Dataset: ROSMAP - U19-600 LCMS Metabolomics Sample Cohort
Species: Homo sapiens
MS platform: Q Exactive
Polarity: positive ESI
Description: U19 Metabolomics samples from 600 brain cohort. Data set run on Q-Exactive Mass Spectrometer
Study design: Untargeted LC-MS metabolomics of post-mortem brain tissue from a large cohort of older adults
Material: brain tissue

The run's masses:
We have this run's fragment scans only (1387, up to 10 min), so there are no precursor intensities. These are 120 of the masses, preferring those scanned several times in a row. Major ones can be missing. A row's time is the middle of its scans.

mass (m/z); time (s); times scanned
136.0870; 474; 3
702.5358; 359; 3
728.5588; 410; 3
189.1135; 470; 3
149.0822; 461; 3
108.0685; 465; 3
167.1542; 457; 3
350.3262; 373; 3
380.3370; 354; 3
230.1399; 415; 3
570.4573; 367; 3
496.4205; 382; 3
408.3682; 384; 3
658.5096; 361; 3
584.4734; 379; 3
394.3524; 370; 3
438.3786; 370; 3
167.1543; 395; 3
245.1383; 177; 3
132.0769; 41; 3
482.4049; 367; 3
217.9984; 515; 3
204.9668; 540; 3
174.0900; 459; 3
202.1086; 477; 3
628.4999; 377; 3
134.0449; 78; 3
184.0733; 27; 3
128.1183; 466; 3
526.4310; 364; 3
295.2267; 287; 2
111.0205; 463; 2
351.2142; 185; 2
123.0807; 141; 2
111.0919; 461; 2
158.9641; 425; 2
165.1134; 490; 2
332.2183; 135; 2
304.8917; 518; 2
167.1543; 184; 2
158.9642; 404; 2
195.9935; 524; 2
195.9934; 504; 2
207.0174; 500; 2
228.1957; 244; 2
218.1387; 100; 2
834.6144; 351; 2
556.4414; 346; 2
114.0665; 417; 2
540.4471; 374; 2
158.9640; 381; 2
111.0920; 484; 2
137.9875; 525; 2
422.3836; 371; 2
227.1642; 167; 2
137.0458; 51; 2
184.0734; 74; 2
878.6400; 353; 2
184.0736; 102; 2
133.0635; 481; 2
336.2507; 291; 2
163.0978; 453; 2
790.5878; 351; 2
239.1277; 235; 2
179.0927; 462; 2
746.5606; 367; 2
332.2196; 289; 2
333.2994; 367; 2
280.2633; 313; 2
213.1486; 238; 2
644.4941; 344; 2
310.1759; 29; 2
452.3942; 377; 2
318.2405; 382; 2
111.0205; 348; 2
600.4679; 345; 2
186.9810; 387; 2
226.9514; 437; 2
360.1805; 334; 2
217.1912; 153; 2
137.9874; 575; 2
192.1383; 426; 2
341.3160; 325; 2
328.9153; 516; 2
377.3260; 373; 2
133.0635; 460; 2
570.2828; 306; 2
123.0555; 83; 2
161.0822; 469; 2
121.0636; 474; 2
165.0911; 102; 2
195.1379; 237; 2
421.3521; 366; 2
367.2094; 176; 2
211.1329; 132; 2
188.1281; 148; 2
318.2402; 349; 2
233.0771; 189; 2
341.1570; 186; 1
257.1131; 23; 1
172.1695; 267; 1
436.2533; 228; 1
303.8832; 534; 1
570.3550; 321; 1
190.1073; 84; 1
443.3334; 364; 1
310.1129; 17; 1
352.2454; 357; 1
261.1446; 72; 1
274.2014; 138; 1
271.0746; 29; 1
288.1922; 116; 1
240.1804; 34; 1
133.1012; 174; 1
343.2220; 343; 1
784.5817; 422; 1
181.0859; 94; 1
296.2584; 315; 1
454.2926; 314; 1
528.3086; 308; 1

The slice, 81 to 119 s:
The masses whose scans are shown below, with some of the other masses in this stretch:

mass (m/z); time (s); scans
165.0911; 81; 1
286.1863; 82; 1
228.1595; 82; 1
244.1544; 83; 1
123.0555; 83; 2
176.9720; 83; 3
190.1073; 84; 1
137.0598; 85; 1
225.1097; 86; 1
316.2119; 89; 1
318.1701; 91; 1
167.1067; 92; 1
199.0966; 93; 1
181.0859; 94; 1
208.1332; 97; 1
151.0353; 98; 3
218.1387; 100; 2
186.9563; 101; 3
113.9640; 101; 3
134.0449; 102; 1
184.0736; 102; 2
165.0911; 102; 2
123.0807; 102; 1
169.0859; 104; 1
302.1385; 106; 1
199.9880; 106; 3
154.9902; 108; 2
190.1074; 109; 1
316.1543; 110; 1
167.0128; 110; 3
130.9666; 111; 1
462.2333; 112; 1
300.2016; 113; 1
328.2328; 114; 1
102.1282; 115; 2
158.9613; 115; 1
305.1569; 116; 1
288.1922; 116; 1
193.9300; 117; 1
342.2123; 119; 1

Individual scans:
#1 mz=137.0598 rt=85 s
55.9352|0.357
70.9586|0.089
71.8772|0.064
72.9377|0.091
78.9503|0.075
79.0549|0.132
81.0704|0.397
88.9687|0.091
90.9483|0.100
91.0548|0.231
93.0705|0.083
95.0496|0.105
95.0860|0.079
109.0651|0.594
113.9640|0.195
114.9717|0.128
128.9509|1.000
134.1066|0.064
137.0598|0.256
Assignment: Composition C8H9O2+; not identified further. This scan alone may not settle the call.

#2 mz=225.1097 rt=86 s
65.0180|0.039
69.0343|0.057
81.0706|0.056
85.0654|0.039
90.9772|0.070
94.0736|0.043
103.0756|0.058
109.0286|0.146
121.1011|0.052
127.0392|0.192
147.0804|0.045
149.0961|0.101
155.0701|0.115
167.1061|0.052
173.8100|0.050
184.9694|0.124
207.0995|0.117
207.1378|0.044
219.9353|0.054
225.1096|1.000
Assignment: C10H18NaO4+; most likely C10H18O4 as [M+Na]+. No structure assigned. This scan alone may not settle the call. Estimated probability 0.79.
Annotated peaks: 225.1096 C10H18NaO4+ (precursor); 207.0995 C10H16NaO3+ (H2O lost); 155.0701 C8H11O3+; 149.0961 C10H13O+; 147.0804 C10H11O+; 127.0392 C6H7O3+; 121.1011 C9H13+; 109.0286 C6H5O2+; 103.0756 C5H11O2+ (C5H7NaO2 lost); 85.0654 C5H9O+ (C5H9NaO3 lost); 81.0706 C6H9+ (C4H9NaO4 lost); 69.0343 C4H5O+ (C6H13NaO3 lost)

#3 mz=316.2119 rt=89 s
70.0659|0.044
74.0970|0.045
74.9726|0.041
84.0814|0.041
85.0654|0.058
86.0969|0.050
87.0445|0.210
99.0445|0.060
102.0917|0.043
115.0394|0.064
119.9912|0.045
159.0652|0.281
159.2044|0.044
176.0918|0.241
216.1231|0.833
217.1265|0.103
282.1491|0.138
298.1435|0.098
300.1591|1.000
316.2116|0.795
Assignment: Composition C16H30NO5+; not identified further. Estimated probability 0.99.
Annotated peaks: 316.2116 C16H30NO5+ (precursor); 216.1231 C10H18NO4+ (C6H12O lost); 176.0918 C7H14NO4+ (C9H16O lost); 159.0652 C7H11O4+ (C9H19NO lost); 115.0394 C5H7O3+; 102.0917 C5H12NO+; 99.0445 C5H7O2+; 87.0445 C4H7O2+; 86.0969 C5H12N+; 85.0654 C5H9O+; 84.0814 C5H10N+; 74.0970 C4H12N+; 70.0659 C4H8N+
Possible structures for C16H29NO5 [M+H]+ (probability): COC(=O)CCC(=O)OCCN1C(C)(C)CC(O)CC1(C)C (0.21); CC1(C)CC(O)CC(C)(C)N1CCOC(=O)CCCC(=O)O (in silico) (0.06); C=C(CC(=O)OC)OOCCN1C(C)(C)CC(O)CC1(C)C (0.05); COC(=O)CCC(=O)OCCN1C(C)(C)CCC(O)C1(C)C (0.04); something else (0.64)

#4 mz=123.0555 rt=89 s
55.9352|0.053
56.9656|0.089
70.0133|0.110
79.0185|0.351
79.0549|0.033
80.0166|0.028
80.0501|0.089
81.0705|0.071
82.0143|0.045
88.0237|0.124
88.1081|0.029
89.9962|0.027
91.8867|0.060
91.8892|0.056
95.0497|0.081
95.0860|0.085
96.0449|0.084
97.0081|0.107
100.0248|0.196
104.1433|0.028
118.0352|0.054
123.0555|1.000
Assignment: [M+H]+ of C6H6N2O, probably Nicotinamide, NC(=O)c1cccnc1.

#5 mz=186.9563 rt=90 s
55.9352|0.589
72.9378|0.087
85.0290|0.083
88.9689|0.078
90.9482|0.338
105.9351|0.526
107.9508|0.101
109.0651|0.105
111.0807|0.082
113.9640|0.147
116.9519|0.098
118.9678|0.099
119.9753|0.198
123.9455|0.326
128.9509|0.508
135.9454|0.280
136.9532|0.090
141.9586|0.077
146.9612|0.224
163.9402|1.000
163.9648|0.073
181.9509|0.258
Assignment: Reads as inorganic or metal-containing ion. Estimated probability 0.80.

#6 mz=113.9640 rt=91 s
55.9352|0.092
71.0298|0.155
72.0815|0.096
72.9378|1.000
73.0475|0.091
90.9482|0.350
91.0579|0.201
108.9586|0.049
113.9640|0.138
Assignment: Probably not a sample metabolite as such: iron adduct ion, FeC2H4NO+. Estimated probability 0.97.

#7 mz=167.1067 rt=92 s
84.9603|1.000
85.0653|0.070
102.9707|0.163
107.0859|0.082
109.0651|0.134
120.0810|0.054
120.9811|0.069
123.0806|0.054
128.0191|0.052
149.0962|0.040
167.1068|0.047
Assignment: C10H15O2+; most likely C10H14O2 as [M+H]+. No structure assigned. Much of the strong signal is not assigned to this ion.

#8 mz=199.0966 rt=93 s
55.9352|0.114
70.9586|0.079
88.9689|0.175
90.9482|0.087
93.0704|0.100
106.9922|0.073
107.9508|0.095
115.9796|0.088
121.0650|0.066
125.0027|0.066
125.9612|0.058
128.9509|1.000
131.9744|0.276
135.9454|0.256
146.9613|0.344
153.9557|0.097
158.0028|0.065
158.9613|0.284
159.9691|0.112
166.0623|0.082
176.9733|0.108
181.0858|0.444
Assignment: Composition C10H15O4+; not identified further. This scan alone may not settle the call. Much of the strong signal is not assigned to this ion.

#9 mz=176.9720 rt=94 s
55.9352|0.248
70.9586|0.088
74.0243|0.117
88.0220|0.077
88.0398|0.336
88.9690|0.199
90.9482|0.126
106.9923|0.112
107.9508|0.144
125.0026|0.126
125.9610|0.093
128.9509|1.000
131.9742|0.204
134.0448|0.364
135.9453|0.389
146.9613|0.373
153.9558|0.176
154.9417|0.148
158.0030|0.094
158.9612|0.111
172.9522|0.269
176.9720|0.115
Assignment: Reads as inorganic or metal-containing ion. Estimated probability 0.80.

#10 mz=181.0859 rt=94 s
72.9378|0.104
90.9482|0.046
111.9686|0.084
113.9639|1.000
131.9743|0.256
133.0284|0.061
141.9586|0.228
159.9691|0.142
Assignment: Best ion formula, uncertain: C10H13O3+. Much of the strong signal is not assigned to this ion.

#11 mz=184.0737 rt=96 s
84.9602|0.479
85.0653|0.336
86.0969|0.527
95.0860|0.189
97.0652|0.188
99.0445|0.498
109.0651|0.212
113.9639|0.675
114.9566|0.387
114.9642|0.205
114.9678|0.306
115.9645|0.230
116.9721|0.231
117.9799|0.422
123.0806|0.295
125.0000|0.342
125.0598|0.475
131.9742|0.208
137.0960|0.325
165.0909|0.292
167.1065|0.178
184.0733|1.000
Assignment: Best ion formula, uncertain: C5H15NO4P+. This scan alone may not settle the call. Much of the strong signal is not assigned to this ion.

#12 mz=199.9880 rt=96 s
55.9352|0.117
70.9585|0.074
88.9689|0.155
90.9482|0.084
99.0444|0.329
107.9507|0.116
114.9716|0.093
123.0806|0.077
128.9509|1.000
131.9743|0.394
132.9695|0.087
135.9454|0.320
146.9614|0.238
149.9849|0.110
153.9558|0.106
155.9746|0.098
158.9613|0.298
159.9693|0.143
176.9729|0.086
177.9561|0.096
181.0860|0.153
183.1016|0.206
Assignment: Probably not a sample metabolite as such: iron adduct ion, FeC5H8N2O3+. Estimated probability 0.96.

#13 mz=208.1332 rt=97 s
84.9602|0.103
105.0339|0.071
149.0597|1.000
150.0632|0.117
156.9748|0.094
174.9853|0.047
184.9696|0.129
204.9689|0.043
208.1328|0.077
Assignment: [M]+ of C12H18NO2, probably Benzoylcholine, C[N+](C)(C)CCOC(=O)c1ccccc1. Estimated probability 0.82.
Annotated peaks: 208.1328 C12H18NO2+ (precursor); 149.0597 C9H9O2+ (*CCOC(=O)c1ccccc1); 105.0339 C7H5O+ benzoyl
Possible structures for C12H18NO2 [M]+ (probability): Benzoylcholine, C[N+](C)(C)CCOC(=O)c1ccccc1 (0.82); something else (0.18)

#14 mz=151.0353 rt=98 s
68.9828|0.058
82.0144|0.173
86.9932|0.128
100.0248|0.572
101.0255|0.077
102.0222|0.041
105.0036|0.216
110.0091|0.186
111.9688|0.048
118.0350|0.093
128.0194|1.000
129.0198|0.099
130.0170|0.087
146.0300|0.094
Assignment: Probably not a sample metabolite as such: magnesium adduct ion, MgC5H7N2O2+. Estimated probability 0.79.

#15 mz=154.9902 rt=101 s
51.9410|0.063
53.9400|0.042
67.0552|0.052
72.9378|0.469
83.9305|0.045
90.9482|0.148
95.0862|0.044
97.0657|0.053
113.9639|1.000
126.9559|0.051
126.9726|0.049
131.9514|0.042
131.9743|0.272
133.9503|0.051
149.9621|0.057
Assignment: Reads as inorganic or metal-containing ion. Estimated probability 0.80.

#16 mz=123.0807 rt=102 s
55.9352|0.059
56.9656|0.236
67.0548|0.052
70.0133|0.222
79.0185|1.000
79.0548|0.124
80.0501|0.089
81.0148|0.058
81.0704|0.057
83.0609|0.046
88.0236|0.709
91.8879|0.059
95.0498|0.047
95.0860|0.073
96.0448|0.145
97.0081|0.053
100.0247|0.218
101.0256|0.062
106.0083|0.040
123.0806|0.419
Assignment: C8H11O+; most likely C8H10O as [M+H]+. No structure assigned.

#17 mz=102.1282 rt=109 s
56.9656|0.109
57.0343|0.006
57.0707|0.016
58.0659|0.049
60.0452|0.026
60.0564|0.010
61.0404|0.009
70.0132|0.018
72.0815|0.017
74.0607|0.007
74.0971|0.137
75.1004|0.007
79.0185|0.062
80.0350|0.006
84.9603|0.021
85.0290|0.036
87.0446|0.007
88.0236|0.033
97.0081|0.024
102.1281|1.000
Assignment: [M+H]+ of C6H15N; best candidate, uncertain: Triethylamine, CCN(CC)CC.

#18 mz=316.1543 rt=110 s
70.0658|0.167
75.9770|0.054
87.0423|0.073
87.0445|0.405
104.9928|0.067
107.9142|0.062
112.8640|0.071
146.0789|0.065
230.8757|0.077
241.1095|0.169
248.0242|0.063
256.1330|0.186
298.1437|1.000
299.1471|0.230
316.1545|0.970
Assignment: [M+H]+ of C18H21NO4; best candidate, uncertain: oxycodone, COc1ccc2c3c1OC1C(=O)CCC4(O)C(C2)N(C)CCC314. Estimated probability 0.51.
Annotated peaks: 316.1545 C18H22NO4+ (precursor); 298.1437 C18H20NO3+ (H2O lost); 256.1330 C16H18NO2+ (C2H4O2 lost); 241.1095 C15H15NO2+•; 87.0445 C4H7O2+; 70.0658 C4H8N+
Possible structures for C18H21NO4 [M+H]+ (probability): oxycodone, COc1ccc2c3c1OC1C(=O)CCC4(O)C(C2)N(C)CCC314 (0.51); COc1cc2c(c3c1O3)CC1N(C)CCC23CC(=O)CCC13O (0.15); COc1ccc2c3c1OCC1C(=O)CCC4(O)C(C2)NCCC314 (0.04); CC1CC(=O)C2Oc3c(O)ccc4c3C23CCN(C)C(C4)C13O (0.04); something else (0.26)

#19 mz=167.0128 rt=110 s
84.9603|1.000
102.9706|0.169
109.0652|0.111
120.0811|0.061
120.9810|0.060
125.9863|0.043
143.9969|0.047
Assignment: Probably not a sample metabolite as such: calcium adduct ion, CaC5H7N2O2+. Estimated probability 0.54.

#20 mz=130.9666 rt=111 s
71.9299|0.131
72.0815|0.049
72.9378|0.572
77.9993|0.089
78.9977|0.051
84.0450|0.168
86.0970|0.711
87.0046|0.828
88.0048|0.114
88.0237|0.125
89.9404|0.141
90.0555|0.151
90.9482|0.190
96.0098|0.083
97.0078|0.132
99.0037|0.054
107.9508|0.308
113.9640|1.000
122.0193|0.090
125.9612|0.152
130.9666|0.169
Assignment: Probably not a sample metabolite as such: iron adduct ion, FeC2H5NO2+. Estimated probability 0.97.

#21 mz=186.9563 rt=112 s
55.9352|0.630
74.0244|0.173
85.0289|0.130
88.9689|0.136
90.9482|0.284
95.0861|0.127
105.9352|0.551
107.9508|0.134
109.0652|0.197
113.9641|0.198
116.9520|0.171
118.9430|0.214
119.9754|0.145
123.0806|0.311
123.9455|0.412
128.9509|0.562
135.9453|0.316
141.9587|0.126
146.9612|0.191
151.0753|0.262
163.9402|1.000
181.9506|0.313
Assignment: Reads as inorganic or metal-containing ion. Estimated probability 0.80.

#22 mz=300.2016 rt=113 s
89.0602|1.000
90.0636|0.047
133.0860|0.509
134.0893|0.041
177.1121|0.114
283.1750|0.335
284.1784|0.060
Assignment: [M+NH4]+ of C12H26O7: Hexaethylene glycol, OCCOCCOCCOCCOCCOCCO. Estimated probability 0.94.
Annotated peaks: 283.1750 C12H27O7+ (NH3 lost); 133.0860 C6H13O3+ (*CCOCCOCCO); 89.0602 C4H9O2+ (*CCOCCO)
Possible structures for C12H26O7 [M+NH4]+ (probability): Hexaethylene glycol, OCCOCCOCCOCCOCCOCCO (0.94); something else (0.06)

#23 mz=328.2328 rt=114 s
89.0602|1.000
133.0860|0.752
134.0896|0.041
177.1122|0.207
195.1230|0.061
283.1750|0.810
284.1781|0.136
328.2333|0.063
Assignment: [M+NH4]+ of C14H30O7; best candidate, uncertain: CCOCCOCCOCCOCCOCCOCCO. Estimated probability 0.62.
Annotated peaks: 328.2333 C14H34NO7+ (precursor); 283.1750 C12H27O7+ (C2H7N lost); 195.1230 C8H19O5+ (C6H15NO2 lost); 177.1122 C8H17O4+; 133.0860 C6H13O3+; 89.0602 C4H9O2+
Possible structures for C14H30O7 [M+NH4]+ (probability): CCOCCOCCOCCOCCOCCOCCO (0.62); something else (0.38)

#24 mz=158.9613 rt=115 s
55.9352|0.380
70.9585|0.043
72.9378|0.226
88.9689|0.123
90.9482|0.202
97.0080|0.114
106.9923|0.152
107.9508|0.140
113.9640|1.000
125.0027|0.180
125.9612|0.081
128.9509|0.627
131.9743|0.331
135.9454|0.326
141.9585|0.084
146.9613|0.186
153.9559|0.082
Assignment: Reads as salt cluster ion. Estimated probability 0.80.

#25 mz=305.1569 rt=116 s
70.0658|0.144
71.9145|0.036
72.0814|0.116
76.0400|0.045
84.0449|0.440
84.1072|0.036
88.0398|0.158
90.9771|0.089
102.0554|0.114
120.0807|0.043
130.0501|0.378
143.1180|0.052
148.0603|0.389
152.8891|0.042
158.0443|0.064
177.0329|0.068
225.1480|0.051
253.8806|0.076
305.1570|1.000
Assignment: Comes out with scan 22, and the two masses fit one molecule, C12H26O7, as [M+NH4]+ there and [M+Na]+ here. Going by this scan only: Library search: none. Formula: undetermined. Fragments with one fitting formula: 143.1180 C7H15N2O+, 130.0501 C5H8NO3+, 120.0807 C8H10N+, 102.0554 C4H8NO2+, 88.0398 C3H6NO2+, 84.0449 C4H6NO+. Possible markers: 84.0449 (glutamate or glutamine fragment).

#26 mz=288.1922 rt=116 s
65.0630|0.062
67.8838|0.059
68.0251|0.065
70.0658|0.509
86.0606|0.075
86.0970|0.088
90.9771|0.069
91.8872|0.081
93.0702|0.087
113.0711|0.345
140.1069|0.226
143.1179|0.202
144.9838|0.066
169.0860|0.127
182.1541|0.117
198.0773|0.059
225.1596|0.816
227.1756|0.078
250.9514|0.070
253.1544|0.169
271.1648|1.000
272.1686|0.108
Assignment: Composition C13H26N3O4+; not identified further. Estimated probability 0.94. Likely class: Carboxylic acids and derivatives.
Annotated peaks: 253.1544 C13H21N2O3+ (H2O + NH3 lost); 227.1756 C12H23N2O2+ (CH3NO2 lost); 225.1596 C12H21N2O2+ (CH5NO2 lost); 182.1541 C11H20NO+ (C2H6N2O3 lost); 169.0860 C9H13O3+ (C4H13N3O lost); 143.1179 C7H15N2O+ (C6H11NO3 lost); 140.1069 C8H14NO+ (C5H12N2O3 lost); 113.0711 C5H9N2O+ (C8H17NO3 lost); 93.0702 C7H9+ (C6H17N3O4 lost); 86.0970 C5H12N+; 86.0606 C4H8NO+; 70.0658 C4H8N+

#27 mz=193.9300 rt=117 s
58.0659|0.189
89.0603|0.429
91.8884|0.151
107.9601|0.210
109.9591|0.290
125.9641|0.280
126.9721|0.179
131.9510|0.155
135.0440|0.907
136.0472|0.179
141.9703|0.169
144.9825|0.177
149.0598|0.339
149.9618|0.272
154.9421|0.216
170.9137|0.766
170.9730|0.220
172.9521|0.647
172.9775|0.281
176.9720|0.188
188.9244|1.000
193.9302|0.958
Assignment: Reads as inorganic or metal-containing ion. Estimated probability 0.80.

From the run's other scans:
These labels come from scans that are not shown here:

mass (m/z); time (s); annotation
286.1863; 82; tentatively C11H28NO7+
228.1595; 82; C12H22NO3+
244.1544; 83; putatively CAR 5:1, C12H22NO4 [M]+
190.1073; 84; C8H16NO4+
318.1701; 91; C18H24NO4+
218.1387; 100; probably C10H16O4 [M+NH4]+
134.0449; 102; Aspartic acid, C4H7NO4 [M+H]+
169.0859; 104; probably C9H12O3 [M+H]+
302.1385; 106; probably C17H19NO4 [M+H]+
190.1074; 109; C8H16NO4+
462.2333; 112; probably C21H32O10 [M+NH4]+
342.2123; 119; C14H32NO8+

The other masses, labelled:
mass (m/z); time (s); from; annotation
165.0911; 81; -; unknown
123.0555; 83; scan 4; likely Nicotinamide, C6H6N2O [M+H]+
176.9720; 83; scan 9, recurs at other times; probably an inorganic or metal-containing ion (perhaps background, or a peak's tail)
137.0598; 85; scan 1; probably C8H9O2+
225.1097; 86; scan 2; probably C10H18O4 [M+Na]+
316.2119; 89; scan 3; C16H30NO5+
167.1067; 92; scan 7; probably C10H14O2 [M+H]+ (the spectrum may be mixed)
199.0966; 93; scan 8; probably C10H15O4+ (the spectrum may be mixed)
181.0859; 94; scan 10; tentatively C10H13O3+ (the spectrum may be mixed)
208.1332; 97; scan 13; likely Benzoylcholine, C12H18NO2 [M]+
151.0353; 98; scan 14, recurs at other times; probably a magnesium adduct ion (perhaps background, or a peak's tail)
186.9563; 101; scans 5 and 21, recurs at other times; probably an inorganic or metal-containing ion (perhaps background, or a peak's tail)
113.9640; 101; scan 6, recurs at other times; probably an iron adduct ion (perhaps background, or a peak's tail)
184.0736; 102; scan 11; tentatively C5H15NO4P+ (the spectrum may be mixed)
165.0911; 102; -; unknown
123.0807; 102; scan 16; probably C8H10O [M+H]+
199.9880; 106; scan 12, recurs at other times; probably an iron adduct ion (perhaps background, or a peak's tail)
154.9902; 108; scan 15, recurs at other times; probably an inorganic or metal-containing ion (perhaps background, or a peak's tail)
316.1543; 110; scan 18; tentatively oxycodone, C18H21NO4 [M+H]+
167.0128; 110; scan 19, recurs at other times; probably a calcium adduct ion (perhaps background, or a peak's tail)
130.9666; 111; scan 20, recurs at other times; probably an iron adduct ion (perhaps background, or a peak's tail)
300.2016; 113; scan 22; Hexaethylene glycol, C12H26O7 [M+NH4]+, usually a lab contaminant
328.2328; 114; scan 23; tentatively CCOCCOCCOCCOCCOCCOCCO, C14H30O7 [M+NH4]+, usually a lab contaminant
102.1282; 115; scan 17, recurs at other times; tentatively Triethylamine, C6H15N [M+H]+, usually a lab contaminant (perhaps background, or a peak's tail)
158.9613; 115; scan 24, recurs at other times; probably a salt cluster ion (perhaps background, or a peak's tail)
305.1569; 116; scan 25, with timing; probably [M+Na]+ of the molecule that gives 300.2016 (Hexaethylene glycol), usually a lab contaminant
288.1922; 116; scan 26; C13H26N3O4+
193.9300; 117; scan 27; probably an inorganic or metal-containing ion

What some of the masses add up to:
- At 113 s, 2 masses probably come from one molecule, Hexaethylene glycol (C12H26O7), usually a lab contaminant: 300.2016 [M+NH4]+ and 305.1569 [M+Na]+.